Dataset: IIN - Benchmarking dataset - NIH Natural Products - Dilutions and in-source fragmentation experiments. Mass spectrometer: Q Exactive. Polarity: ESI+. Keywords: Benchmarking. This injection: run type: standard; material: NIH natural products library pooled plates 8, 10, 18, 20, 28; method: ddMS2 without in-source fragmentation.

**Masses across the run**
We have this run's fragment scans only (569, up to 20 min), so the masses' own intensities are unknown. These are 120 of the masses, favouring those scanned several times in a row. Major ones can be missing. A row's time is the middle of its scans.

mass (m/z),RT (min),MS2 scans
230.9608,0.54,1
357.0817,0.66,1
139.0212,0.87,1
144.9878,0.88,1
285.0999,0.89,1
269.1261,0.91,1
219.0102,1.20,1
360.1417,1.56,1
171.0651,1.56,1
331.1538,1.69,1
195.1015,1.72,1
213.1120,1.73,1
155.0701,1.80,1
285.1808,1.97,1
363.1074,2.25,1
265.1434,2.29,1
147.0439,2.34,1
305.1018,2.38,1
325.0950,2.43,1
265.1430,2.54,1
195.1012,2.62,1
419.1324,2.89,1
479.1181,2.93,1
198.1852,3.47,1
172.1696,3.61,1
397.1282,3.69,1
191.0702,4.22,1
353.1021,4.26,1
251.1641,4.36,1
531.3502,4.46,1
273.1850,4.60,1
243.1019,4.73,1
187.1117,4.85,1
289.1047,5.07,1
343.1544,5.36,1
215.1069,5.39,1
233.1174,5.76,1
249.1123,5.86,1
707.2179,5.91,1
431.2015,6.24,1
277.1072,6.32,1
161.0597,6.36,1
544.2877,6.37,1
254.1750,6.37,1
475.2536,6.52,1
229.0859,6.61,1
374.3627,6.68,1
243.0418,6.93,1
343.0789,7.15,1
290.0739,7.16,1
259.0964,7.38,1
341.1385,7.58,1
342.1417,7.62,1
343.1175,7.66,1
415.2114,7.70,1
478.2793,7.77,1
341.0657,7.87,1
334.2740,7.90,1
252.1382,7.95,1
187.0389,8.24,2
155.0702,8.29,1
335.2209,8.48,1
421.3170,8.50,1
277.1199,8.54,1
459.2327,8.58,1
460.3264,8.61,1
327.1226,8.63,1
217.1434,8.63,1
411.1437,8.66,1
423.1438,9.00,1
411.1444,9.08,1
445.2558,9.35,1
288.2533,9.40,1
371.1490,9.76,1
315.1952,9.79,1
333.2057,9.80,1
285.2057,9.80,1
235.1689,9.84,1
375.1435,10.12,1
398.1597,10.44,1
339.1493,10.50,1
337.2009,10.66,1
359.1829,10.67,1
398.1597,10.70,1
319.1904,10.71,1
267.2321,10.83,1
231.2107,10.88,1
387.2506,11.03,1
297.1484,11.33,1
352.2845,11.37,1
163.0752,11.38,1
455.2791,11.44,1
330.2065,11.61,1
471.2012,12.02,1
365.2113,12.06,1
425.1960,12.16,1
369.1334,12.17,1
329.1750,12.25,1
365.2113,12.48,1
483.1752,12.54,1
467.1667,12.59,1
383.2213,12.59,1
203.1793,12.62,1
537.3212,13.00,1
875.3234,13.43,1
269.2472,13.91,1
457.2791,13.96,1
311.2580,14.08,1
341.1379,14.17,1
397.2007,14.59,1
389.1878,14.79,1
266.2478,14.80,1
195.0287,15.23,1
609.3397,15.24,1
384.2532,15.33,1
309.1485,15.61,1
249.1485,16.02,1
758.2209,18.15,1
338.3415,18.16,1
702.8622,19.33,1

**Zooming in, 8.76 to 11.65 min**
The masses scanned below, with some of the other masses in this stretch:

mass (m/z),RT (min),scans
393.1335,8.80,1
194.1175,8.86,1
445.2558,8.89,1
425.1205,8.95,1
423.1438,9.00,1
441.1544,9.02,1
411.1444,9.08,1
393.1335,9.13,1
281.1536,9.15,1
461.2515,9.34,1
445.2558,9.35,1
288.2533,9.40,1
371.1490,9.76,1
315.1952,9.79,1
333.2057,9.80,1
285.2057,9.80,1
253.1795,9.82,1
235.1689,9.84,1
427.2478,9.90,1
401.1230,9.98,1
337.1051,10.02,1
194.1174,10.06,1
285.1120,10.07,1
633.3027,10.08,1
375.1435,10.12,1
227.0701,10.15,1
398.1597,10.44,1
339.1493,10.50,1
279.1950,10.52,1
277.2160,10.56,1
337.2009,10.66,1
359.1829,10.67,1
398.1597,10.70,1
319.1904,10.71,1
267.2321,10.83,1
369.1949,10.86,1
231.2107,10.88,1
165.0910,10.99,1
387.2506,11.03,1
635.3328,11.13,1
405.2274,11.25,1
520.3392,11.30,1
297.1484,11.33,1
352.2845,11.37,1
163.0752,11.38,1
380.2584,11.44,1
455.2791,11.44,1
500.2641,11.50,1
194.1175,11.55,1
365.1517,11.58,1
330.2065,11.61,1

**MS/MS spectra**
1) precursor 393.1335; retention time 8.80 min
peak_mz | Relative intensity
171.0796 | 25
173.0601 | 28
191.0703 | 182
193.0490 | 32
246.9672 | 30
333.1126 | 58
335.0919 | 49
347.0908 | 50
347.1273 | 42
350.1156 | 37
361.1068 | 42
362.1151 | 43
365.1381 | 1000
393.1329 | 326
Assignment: Composition C23H21O6+; not identified further.
Peak assignments:
- 191.0703 C11H11O3+
- 333.1126 C21H17O4+ loss of C2H4O2
- 335.0919 C20H15O5+ loss of C3H6O
- 347.0908 C21H15O5+ loss of C2H6O
- 347.1273 C22H19O4+ loss of CH2O2
- 361.1068 C22H17O5+ loss of CH4O
- 365.1381 C22H21O5+ loss of CO
- 393.1329 precursor

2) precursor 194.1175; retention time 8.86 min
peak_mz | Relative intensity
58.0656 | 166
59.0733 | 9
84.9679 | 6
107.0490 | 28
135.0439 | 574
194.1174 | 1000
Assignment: [M]+ of C11H16NO2; best candidate, uncertain: (4-carboxyphenyl)methyl-trimethylazanium, C[N+](C)(C)Cc1ccc(C(=O)O)cc1.
Chance of each structure for C11H16NO2 [M]+:
- 0.58 (4-carboxyphenyl)methyl-trimethylazanium, C[N+](C)(C)Cc1ccc(C(=O)O)cc1
- 0.06 (3-carboxyphenyl)methyl-trimethylazanium, C[N+](C)(C)Cc1cccc(C(=O)O)c1
- 0.36 not listed
Peak assignments:
- 58.0656 C3H8N+
- 107.0490 C7H7O+ loss of C4H9NO
- 135.0439 C8H7O2+ loss of C3H9N
- 194.1174 precursor

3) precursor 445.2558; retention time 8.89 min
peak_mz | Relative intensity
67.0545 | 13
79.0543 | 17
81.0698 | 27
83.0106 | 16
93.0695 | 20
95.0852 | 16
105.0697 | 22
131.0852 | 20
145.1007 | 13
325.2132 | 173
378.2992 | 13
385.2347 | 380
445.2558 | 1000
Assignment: C24H38NaO6+; most likely C24H38O6 as [M+Na]+. No structure assigned.
Peak assignments:
- 79.0543 C6H7+
- 81.0698 C6H9+
- 83.0106 C2H4NaO2+
- 93.0695 C7H9+
- 95.0852 C7H11+
- 105.0697 C8H9+
- 131.0852 C10H11+
- 325.2132 C20H30NaO2+
- 385.2347 C22H34NaO4+ loss of C2H4O2
- 445.2558 precursor

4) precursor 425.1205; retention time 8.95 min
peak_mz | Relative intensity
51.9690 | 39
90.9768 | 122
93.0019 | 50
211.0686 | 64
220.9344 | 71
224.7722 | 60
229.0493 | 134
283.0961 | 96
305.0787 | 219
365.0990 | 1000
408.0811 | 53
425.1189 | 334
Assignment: C21H22NaO8+; most likely C21H22O8 as [M+Na]+. No structure assigned.
Chance of each structure for C21H22O8 [M+Na]+:
- 0.45 COc1c2ccoc2cc2oc(=O)c(CC(OC(C)=O)C(C)(C)OC(C)=O)cc12
- 0.55 not listed
Peak assignments:
- 229.0493 C13H9O4+
- 283.0961 C17H15O4+
- 305.0787 C17H14NaO4+
- 365.0990 C19H18NaO6+ loss of C2H4O2
- 425.1189 precursor

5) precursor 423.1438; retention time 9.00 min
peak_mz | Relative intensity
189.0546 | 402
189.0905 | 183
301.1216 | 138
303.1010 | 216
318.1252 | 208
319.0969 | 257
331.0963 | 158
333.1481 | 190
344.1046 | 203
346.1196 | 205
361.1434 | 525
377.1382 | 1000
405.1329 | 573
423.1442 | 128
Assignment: Composition C24H23O7+; not identified further.
Peak assignments:
- 189.0546 C11H9O3+
- 189.0905 C12H13O2+
- 301.1216 C21H17O2+
- 303.1010 C20H15O3+
- 318.1252 C21H18O3+•
- 319.0969 C20H15O4+
- 331.0963 C21H15O4+ loss of C3H8O3
- 333.1481 C22H21O3+ loss of C2H2O4
- 344.1046 C22H16O4+•
- 346.1196 C22H18O4+•
- 361.1434 C23H21O4+ loss of CH2O3
- 377.1382 C23H21O5+ loss of CH2O2
- 405.1329 C24H21O6+ loss of H2O
- 423.1442 precursor

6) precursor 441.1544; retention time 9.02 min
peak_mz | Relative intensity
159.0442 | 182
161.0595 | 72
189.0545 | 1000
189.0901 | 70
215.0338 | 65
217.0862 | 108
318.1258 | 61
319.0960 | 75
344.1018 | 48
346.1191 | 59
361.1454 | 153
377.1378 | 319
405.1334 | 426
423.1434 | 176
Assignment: Putatively auranticin A (C24H24O8, [M+H]+): CC=C(C)c1cc(OC)c(C)c2c1Oc1c(CO)c(O)cc(C(C)=CC(=O)O)c1C(=O)O2 Regioisomers cannot be ruled out by MS2.
Peak assignments:
- 159.0442 C10H7O2+
- 161.0595 C10H9O2+
- 189.0545 C11H9O3+
- 189.0901 C12H13O2+
- 215.0338 C12H7O4+
- 217.0862 C13H13O3+
- 319.0960 C20H15O4+
- 377.1378 C23H21O5+ loss of CH2O2 + H2O
- 405.1334 C24H21O6+ loss of 2 H2O
- 423.1434 C24H23O7+ loss of H2O

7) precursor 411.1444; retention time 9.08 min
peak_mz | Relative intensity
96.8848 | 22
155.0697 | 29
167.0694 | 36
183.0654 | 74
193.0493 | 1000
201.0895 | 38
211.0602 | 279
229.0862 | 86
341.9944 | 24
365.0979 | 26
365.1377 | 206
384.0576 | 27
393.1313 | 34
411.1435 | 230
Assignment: [M+H]+ of C23H22O7; best candidate, uncertain: Tephrosin, COc1cc2c(cc1OC)C1(O)C(=O)c3ccc4c(c3OC1CO2)C=CC(C)(C)O4.
Chance of each structure for C23H22O7 [M+H]+:
- 0.55 Tephrosin, COc1cc2c(cc1OC)C1(O)C(=O)c3ccc4c(c3OC1CO2)C=CC(C)(C)O4
- 0.19 [IIN-based: Match], C=C(C)C1Cc2c(ccc3c2OC2COc4cc(OC)c(OC)cc4C2(O)C3=O)O1
- 0.10 COc1cc2c(cc1OC)C1(O)C(=O)c3ccc4c(c3OC1CO2)C(C)(C)C=CO4
- 0.09 Sarcolobine, COc1cc2c(cc1OC)C1(O)C(=O)c3ccc4c(c3OC1CO2)C1C(O4)C1(C)C
- 0.07 not listed
Peak assignments:
- 183.0654 C9H11O4+
- 193.0493 C10H9O4+
- 211.0602 C10H11O5+
- 229.0862 C14H13O3+
- 365.1377 C22H21O5+ loss of CH2O2
- 411.1435 precursor

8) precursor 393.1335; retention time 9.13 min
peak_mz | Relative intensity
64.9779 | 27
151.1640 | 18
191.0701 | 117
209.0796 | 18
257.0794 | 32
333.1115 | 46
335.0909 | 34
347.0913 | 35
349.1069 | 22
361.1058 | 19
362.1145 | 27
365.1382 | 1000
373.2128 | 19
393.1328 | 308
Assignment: Appears at about the same time as scan 7, and together they fit one molecule, C23H22O7, as [M+H]+ there and [M+H-H2O]+ here. So this ion is probably C23H21O6+.
Peak assignments:
- 191.0701 C11H11O3+
- 333.1115 C21H17O4+ loss of C2H4O2
- 365.1382 C22H21O5+ loss of CO
- 393.1328 precursor

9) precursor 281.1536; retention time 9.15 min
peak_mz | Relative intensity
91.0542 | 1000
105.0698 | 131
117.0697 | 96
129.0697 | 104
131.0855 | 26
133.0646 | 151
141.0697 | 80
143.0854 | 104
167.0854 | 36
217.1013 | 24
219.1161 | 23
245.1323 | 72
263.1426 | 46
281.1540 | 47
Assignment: C19H21O2+; most likely C19H20O2 as [M+H]+. No structure assigned.
Peak assignments:
- 91.0542 C7H7+
- 105.0698 C8H9+
- 117.0697 C9H9+
- 129.0697 C10H9+
- 133.0646 C9H9O+
- 141.0697 C11H9+
- 143.0854 C11H11+
- 245.1323 C19H17+ loss of 2 H2O
- 263.1426 C19H19O+ loss of H2O
- 281.1540 precursor

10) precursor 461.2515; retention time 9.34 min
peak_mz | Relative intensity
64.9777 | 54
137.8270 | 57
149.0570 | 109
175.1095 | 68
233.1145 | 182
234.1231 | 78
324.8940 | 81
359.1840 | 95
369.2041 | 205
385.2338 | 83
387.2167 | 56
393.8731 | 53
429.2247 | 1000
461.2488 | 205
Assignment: Losses from the precursor: CH4O to 429.2247. Formula candidates: C24H38NaO7+, score 0.08. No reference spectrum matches.

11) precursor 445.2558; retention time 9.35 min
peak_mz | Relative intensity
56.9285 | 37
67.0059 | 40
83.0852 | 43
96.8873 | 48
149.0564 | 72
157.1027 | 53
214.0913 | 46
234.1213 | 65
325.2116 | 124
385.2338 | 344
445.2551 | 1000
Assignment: C24H38NaO6+; most likely C24H38O6 as [M+Na]+. No structure assigned.
Chance of each structure for C24H38O6 [M+Na]+:
- 0.18 C=C1CC2OC(C3C(C(C)C)CCC(C)(OC(C)=O)C23)C(C)(OC(C)=O)CCC1O
- 0.06 C=C1CCCC(C)(OC(C)=O)C2OC(C1)C1C2C(C(C)C)C(O)CC1(C)OC(C)=O (in silico)
- 0.05 hirsutalin O, C=C1CC2OC(C3C(C(C)C)CCC(C)(OC(C)=O)C23)C(C)(O)CCC1OC(C)=O
- 0.71 not listed
Peak assignments:
- 83.0852 C6H11+
- 149.0564 C7H10NaO2+
- 385.2338 C22H34NaO4+ loss of C2H4O2
- 445.2551 precursor

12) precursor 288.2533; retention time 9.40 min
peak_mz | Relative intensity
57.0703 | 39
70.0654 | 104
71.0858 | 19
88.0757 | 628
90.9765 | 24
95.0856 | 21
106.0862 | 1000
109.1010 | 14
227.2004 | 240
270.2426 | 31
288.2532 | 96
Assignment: Lauryl diethanolamide, C16H33NO3, [M+H]+, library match (level 2). SMILES CCCCCCCCCCCC(=O)N(CCO)CCO The spectrum does not place double bonds or branches.
Peak assignments:
- 57.0703 C4H9+
- 70.0654 C4H8N+
- 71.0858 C5H11+
- 88.0757 C4H10NO+
- 95.0856 C7H11+
- 106.0862 C4H12NO2+
- 109.1010 C8H13+
- 227.2004 C14H27O2+ loss of C2H7NO
- 270.2426 C16H32NO2+ loss of H2O
- 288.2532 precursor

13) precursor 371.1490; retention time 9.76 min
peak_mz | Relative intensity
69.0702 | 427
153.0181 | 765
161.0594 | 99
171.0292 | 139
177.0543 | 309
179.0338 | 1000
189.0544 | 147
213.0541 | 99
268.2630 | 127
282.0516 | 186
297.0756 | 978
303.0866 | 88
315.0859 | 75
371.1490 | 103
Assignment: [M+H]+ of C21H22O6. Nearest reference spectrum 5,7-dihydroxy-2-[4-hydroxy-3-methoxy-5-(3-methylbut-2-enyl)phenyl]-2,3-dihydrochromen-4-one, COc1cc(C2CC(=O)c3c(O)cc(O)cc3O2)cc(CC=C(C)C)c1O; the fit is partial, so an isomer is as likely.
Peak assignments:
- 153.0181 C7H5O4+
- 161.0594 C10H9O2+
- 171.0292 C7H7O5+
- 177.0543 C10H9O3+
- 179.0338 C9H7O4+
- 189.0544 C11H9O3+
- 213.0541 C13H9O3+
- 282.0516 C16H10O5+•
- 297.0756 C17H13O5+ loss of C4H10O
- 303.0866 C16H15O6+ loss of C5H8
- 315.0859 C17H15O6+ loss of C4H8
- 371.1490 precursor

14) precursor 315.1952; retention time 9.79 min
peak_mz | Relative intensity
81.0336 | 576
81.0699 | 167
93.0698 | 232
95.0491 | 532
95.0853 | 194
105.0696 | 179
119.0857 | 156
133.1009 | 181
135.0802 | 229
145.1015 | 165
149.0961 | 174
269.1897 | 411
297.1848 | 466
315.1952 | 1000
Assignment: Composition C20H27O3+; not identified further.
Peak assignments:
- 81.0336 C5H5O+
- 81.0699 C6H9+
- 93.0698 C7H9+
- 95.0491 C6H7O+
- 95.0853 C7H11+
- 105.0696 C8H9+
- 119.0857 C9H11+
- 133.1009 C10H13+
- 135.0802 C9H11O+
- 145.1015 C11H13+
- 149.0961 C10H13O+
- 269.1897 C19H25O+ loss of CH2O2
- 297.1848 C20H25O2+ loss of H2O
- 315.1952 precursor

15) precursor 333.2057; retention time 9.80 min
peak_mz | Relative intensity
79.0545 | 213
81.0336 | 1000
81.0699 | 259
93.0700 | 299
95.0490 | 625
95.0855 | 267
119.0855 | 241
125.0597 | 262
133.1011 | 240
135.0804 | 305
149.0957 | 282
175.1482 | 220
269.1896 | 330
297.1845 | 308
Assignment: C20H29O4+; most likely C20H28O4 as [M+H]+. No structure assigned.
Peak assignments:
- 79.0545 C6H7+
- 81.0336 C5H5O+
- 81.0699 C6H9+
- 93.0700 C7H9+
- 95.0490 C6H7O+
- 95.0855 C7H11+
- 119.0855 C9H11+
- 125.0597 C7H9O2+
- 133.1011 C10H13+
- 135.0804 C9H11O+
- 149.0957 C10H13O+
- 175.1482 C13H19+
- 269.1896 C19H25O+ loss of CH2O2 + H2O
- 297.1845 C20H25O2+ loss of 2 H2O

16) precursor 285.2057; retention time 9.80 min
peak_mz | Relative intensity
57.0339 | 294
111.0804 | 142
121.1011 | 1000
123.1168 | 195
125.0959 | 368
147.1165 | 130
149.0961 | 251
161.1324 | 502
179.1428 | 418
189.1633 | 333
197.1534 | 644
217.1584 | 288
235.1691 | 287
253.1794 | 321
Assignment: Composition C16H29O4+; not identified further.
Peak assignments:
- 57.0339 C3H5O+
- 111.0804 C7H11O+
- 121.1011 C9H13+
- 123.1168 C9H15+
- 125.0959 C8H13O+
- 147.1165 C11H15+
- 149.0961 C10H13O+
- 179.1428 C12H19O+
- 189.1633 C14H21+
- 197.1534 C12H21O2+ loss of C4H8O2
- 217.1584 C15H21O+
- 235.1691 C15H23O2+
- 253.1794 C15H25O3+ loss of CH4O

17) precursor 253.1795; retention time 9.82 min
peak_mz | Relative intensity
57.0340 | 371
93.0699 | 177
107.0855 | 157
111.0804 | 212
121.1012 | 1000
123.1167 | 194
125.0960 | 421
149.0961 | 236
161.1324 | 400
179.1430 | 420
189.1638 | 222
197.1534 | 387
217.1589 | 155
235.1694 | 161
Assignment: Composition C15H25O3+; not identified further.
Peak assignments:
- 57.0340 C3H5O+
- 93.0699 C7H9+
- 107.0855 C8H11+
- 111.0804 C7H11O+
- 121.1012 C9H13+
- 123.1167 C9H15+
- 125.0960 C8H13O+
- 149.0961 C10H13O+
- 161.1324 C12H17+ loss of C3H8O3
- 179.1430 C12H19O+ loss of C3H6O2
- 189.1638 C14H21+ loss of CH2O2 + H2O
- 197.1534 C12H21O2+ loss of C3H4O
- 217.1589 C15H21O+ loss of 2 H2O
- 235.1694 C15H23O2+ loss of H2O

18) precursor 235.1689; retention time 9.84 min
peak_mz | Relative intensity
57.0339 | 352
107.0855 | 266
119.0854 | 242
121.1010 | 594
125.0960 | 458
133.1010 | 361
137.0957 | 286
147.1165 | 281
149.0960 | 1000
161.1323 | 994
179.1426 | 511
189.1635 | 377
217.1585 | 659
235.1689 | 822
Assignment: Composition C15H23O2+; not identified further.
Peak assignments:
- 57.0339 C3H5O+
- 107.0855 C8H11+
- 119.0854 C9H11+
- 121.1010 C9H13+
- 125.0960 C8H13O+
- 133.1010 C10H13+
- 137.0957 C9H13O+ loss of C6H10O
- 147.1165 C11H15+ loss of C4H8O2
- 149.0960 C10H13O+ loss of C5H10O
- 161.1323 C12H17+ loss of C3H6O2
- 179.1426 C12H19O+ loss of C3H4O
- 189.1635 C14H21+ loss of CH2O2
- 217.1585 C15H21O+ loss of H2O
- 235.1689 precursor

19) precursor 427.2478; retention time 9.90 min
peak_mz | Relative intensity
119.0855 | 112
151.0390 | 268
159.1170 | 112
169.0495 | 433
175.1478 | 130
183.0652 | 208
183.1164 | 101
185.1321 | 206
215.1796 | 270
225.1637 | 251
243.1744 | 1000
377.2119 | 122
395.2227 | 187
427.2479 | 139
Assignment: Composition C26H35O5+; not identified further.
Peak assignments:
- 119.0855 C9H11+
- 151.0390 C8H7O3+
- 159.1170 C12H15+
- 169.0495 C8H9O4+
- 175.1478 C13H19+
- 183.0652 C9H11O4+
- 183.1164 C14H15+
- 185.1321 C14H17+
- 215.1796 C16H23+
- 225.1637 C17H21+
- 243.1744 C17H23O+
- 377.2119 C25H29O3+
- 427.2479 precursor

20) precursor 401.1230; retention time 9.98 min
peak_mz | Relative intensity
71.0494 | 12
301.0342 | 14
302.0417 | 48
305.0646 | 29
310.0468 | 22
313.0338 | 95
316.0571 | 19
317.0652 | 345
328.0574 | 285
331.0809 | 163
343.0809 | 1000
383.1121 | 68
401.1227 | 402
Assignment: C21H21O8+; most likely C21H20O8 as [M+H]+. No structure assigned. Likely class: Benzopyrans.
Chance of each structure for C21H20O8 [M+H]+:
- 0.27 COc1c2c(c(O)c3c(=O)c4c(OC)c(O)ccc4oc13)C1CCCC(C)(O2)O1
- 0.04 COc1ccc(O)c2c(=O)c3c(O)c4c(c(OC)c3oc12)OC1(C)CCCC4O1 (in silico)
- 0.69 not listed
Peak assignments:
- 313.0338 C16H9O7+ loss of C5H12O
- 317.0652 C16H13O7+ loss of C5H8O
- 328.0574 C17H12O7+•
- 331.0809 C17H15O7+ loss of C4H6O
- 343.0809 C18H15O7+ loss of C3H6O
- 383.1121 C21H19O7+ loss of H2O
- 401.1227 precursor

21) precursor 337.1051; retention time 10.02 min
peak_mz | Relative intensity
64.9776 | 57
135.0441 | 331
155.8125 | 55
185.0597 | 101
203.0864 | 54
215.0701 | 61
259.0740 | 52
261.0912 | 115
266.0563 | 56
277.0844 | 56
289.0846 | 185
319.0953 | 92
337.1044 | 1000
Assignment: Losses from the precursor: H2O to 319.0953, C2H4O2 to 277.0844. No formula scored well. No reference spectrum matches.

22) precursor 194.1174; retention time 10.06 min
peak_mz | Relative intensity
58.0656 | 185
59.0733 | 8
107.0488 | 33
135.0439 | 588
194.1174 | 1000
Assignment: [M]+ of C11H16NO2; best candidate, uncertain: (4-carboxyphenyl)methyl-trimethylazanium, C[N+](C)(C)Cc1ccc(C(=O)O)cc1.
Chance of each structure for C11H16NO2 [M]+:
- 0.58 (4-carboxyphenyl)methyl-trimethylazanium, C[N+](C)(C)Cc1ccc(C(=O)O)cc1
- 0.06 (3-carboxyphenyl)methyl-trimethylazanium, C[N+](C)(C)Cc1cccc(C(=O)O)c1
- 0.36 not listed
Peak assignments:
- 58.0656 C3H8N+
- 107.0488 C7H7O+ loss of C4H9NO
- 135.0439 C8H7O2+ loss of C3H9N
- 194.1174 precursor

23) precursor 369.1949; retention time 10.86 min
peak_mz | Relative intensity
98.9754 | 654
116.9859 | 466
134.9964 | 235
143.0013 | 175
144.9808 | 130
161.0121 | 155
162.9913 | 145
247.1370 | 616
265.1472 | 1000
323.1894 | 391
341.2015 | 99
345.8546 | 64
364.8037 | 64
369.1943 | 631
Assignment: Likely calcium adduct ion: CaC18H33O5+.

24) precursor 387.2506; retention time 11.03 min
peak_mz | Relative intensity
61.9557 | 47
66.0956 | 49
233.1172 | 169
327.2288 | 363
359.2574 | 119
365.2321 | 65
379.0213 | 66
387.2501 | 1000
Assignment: Composition C22H36NaO4+; not identified further. This scan alone may not settle the call.
Peak assignments:
- 233.1172 C14H17O3+
- 327.2288 C20H32NaO2+ loss of C2H4O2
- 387.2501 precursor

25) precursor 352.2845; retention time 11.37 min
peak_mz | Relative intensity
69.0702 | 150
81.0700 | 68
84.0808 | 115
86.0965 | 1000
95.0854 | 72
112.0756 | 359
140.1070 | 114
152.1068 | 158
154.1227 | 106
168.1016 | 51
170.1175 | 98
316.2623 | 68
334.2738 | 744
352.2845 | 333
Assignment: Tentatively the lipid FA 16:2;O2 amide of piperidine (C21H37NO3, [M+H]+).
Peak assignments:
- 69.0702 C5H9+
- 81.0700 C6H9+
- 84.0808 C5H10N+
- 86.0965 C5H12N+
- 95.0854 C7H11+
- 112.0756 C6H10NO+
- 140.1070 C8H14NO+
- 152.1068 C9H14NO+
- 154.1227 C9H16NO+
- 168.1016 C9H14NO2+
- 170.1175 C9H16NO2+
- 334.2738 C21H36NO2+ loss of H2O
- 352.2845 precursor

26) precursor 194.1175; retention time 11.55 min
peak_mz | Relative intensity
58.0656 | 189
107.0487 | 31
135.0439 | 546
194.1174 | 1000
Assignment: [M]+ of C11H16NO2; best candidate, uncertain: (4-carboxyphenyl)methyl-trimethylazanium, C[N+](C)(C)Cc1ccc(C(=O)O)cc1.
Chance of each structure for C11H16NO2 [M]+:
- 0.58 (4-carboxyphenyl)methyl-trimethylazanium, C[N+](C)(C)Cc1ccc(C(=O)O)cc1
- 0.06 (3-carboxyphenyl)methyl-trimethylazanium, C[N+](C)(C)Cc1cccc(C(=O)O)c1
- 0.36 not listed
Peak assignments:
- 58.0656 C3H8N+
- 107.0487 C7H7O+ loss of C4H9NO
- 135.0439 C8H7O2+ loss of C3H9N
- 194.1174 precursor

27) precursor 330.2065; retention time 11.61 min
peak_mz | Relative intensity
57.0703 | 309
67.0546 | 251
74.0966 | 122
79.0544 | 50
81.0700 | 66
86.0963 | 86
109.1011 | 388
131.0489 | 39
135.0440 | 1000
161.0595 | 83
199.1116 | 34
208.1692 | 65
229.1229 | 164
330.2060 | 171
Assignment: Tentatively Retrofractamide C, CC(C)CNC(=O)C=CCCCCC=Cc1ccc2c(c1)OCO2 or a related isomer (C20H27NO3, [M+H]+). Likely class: Benzodioxoles.
Chance of each structure for C20H27NO3 [M+H]+:
- 0.28 Retrofractamide C, CC(C)CNC(=O)C=CCCCCC=Cc1ccc2c(c1)OCO2
- 0.06 CCC(C)NC(=O)C=CCCCCC=Cc1ccc2c(c1)OCO2 (in silico)
- 0.66 not listed
Peak assignments:
- 57.0703 C4H9+
- 67.0546 C5H7+
- 74.0966 C4H12N+
- 79.0544 C6H7+
- 81.0700 C6H9+
- 86.0963 C5H12N+
- 109.1011 C8H13+
- 135.0440 C8H7O2+
- 161.0595 C10H9O2+
- 208.1692 C13H22NO+
- 229.1229 C15H17O2+
- 330.2060 precursor

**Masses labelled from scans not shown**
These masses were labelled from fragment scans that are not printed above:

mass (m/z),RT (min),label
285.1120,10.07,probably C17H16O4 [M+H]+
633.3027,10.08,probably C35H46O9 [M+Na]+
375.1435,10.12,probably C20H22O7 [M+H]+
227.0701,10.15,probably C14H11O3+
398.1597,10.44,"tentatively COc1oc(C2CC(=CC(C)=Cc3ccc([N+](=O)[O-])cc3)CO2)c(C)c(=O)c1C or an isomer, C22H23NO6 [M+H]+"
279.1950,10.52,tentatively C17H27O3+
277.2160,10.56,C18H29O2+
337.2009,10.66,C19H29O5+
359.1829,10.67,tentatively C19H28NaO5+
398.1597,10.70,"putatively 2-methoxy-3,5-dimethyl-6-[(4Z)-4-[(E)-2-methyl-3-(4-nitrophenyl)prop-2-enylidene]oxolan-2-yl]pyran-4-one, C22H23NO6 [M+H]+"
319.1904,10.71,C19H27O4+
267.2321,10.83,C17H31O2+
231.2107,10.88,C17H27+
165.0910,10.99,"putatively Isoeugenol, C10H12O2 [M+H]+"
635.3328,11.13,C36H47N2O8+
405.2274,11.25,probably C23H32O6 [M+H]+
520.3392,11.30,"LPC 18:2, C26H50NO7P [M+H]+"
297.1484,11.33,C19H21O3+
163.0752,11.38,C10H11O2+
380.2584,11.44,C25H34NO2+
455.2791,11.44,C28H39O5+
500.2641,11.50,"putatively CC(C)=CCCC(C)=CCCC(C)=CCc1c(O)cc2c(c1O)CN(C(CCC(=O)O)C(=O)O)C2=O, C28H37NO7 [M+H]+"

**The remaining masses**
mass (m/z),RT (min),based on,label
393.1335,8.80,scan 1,C23H21O6+
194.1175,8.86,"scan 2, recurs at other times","tentatively (4-carboxyphenyl)methyl-trimethylazanium, C11H16NO2 [M]+, usually a lab contaminant (perhaps background, or a peak's tail)"
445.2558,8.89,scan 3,probably C24H38O6 [M+Na]+
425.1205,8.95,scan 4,probably C21H22O8 [M+Na]+
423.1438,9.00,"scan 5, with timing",probably [M+H-H2O]+ of the molecule that gives 441.1544 (putatively auranticin A)
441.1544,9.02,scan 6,"putatively auranticin A, C24H24O8 [M+H]+"
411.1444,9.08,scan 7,"tentatively Tephrosin, C23H22O7 [M+H]+"
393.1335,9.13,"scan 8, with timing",probably [M+H-H2O]+ of the molecule that gives 411.1444 (tentatively Tephrosin)
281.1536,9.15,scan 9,probably C19H20O2 [M+H]+
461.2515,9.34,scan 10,no label
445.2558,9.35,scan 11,probably C24H38O6 [M+Na]+
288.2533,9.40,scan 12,"putatively Lauryl diethanolamide or an isomer, C16H33NO3 [M+H]+, usually a lab contaminant"
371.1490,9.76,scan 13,"tentatively 5,7-dihydroxy-2-[4-hydroxy-3-methoxy-5-(3-methylbut-2-enyl)phenyl]-2,3-dihydrochromen-4-one or an isomer, C21H22O6 [M+H]+"
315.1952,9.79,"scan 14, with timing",probably [M+H-H2O]+ of the molecule that gives 333.2057 (C20H28O4)
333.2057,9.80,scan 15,probably C20H28O4 [M+H]+
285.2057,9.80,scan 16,C16H29O4+
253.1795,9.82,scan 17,C15H25O3+
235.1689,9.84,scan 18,C15H23O2+
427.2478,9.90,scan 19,C26H35O5+
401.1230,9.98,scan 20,probably C21H20O8 [M+H]+
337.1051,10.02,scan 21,no label
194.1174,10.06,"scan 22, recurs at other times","tentatively (4-carboxyphenyl)methyl-trimethylazanium, C11H16NO2 [M]+, usually a lab contaminant (perhaps background, or a peak's tail)"
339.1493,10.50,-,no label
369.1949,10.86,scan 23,probably a calcium adduct ion
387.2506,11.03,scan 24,probably C22H36NaO4+
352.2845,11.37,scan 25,"tentatively FA 16:2;O2 amide of piperidine, C21H37NO3 [M+H]+"
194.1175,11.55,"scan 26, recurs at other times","tentatively (4-carboxyphenyl)methyl-trimethylazanium, C11H16NO2 [M]+, usually a lab contaminant (perhaps background, or a peak's tail)"
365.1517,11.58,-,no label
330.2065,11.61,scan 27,"tentatively Retrofractamide C or an isomer, C20H27NO3 [M+H]+"

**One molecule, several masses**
- At 9.02 min, 2 masses probably come from one molecule, putatively auranticin A (C24H24O8): 441.1544 [M+H]+ and 423.1438 [M+H-H2O]+.
- At 9.08 min, 2 masses probably come from one molecule, tentatively Tephrosin (C23H22O7): 411.1444 [M+H]+ and 393.1335 [M+H-H2O]+.
- At 9.80 min, 2 masses probably come from one molecule, C20H28O4: 333.2057 [M+H]+ and 315.1952 [M+H-H2O]+.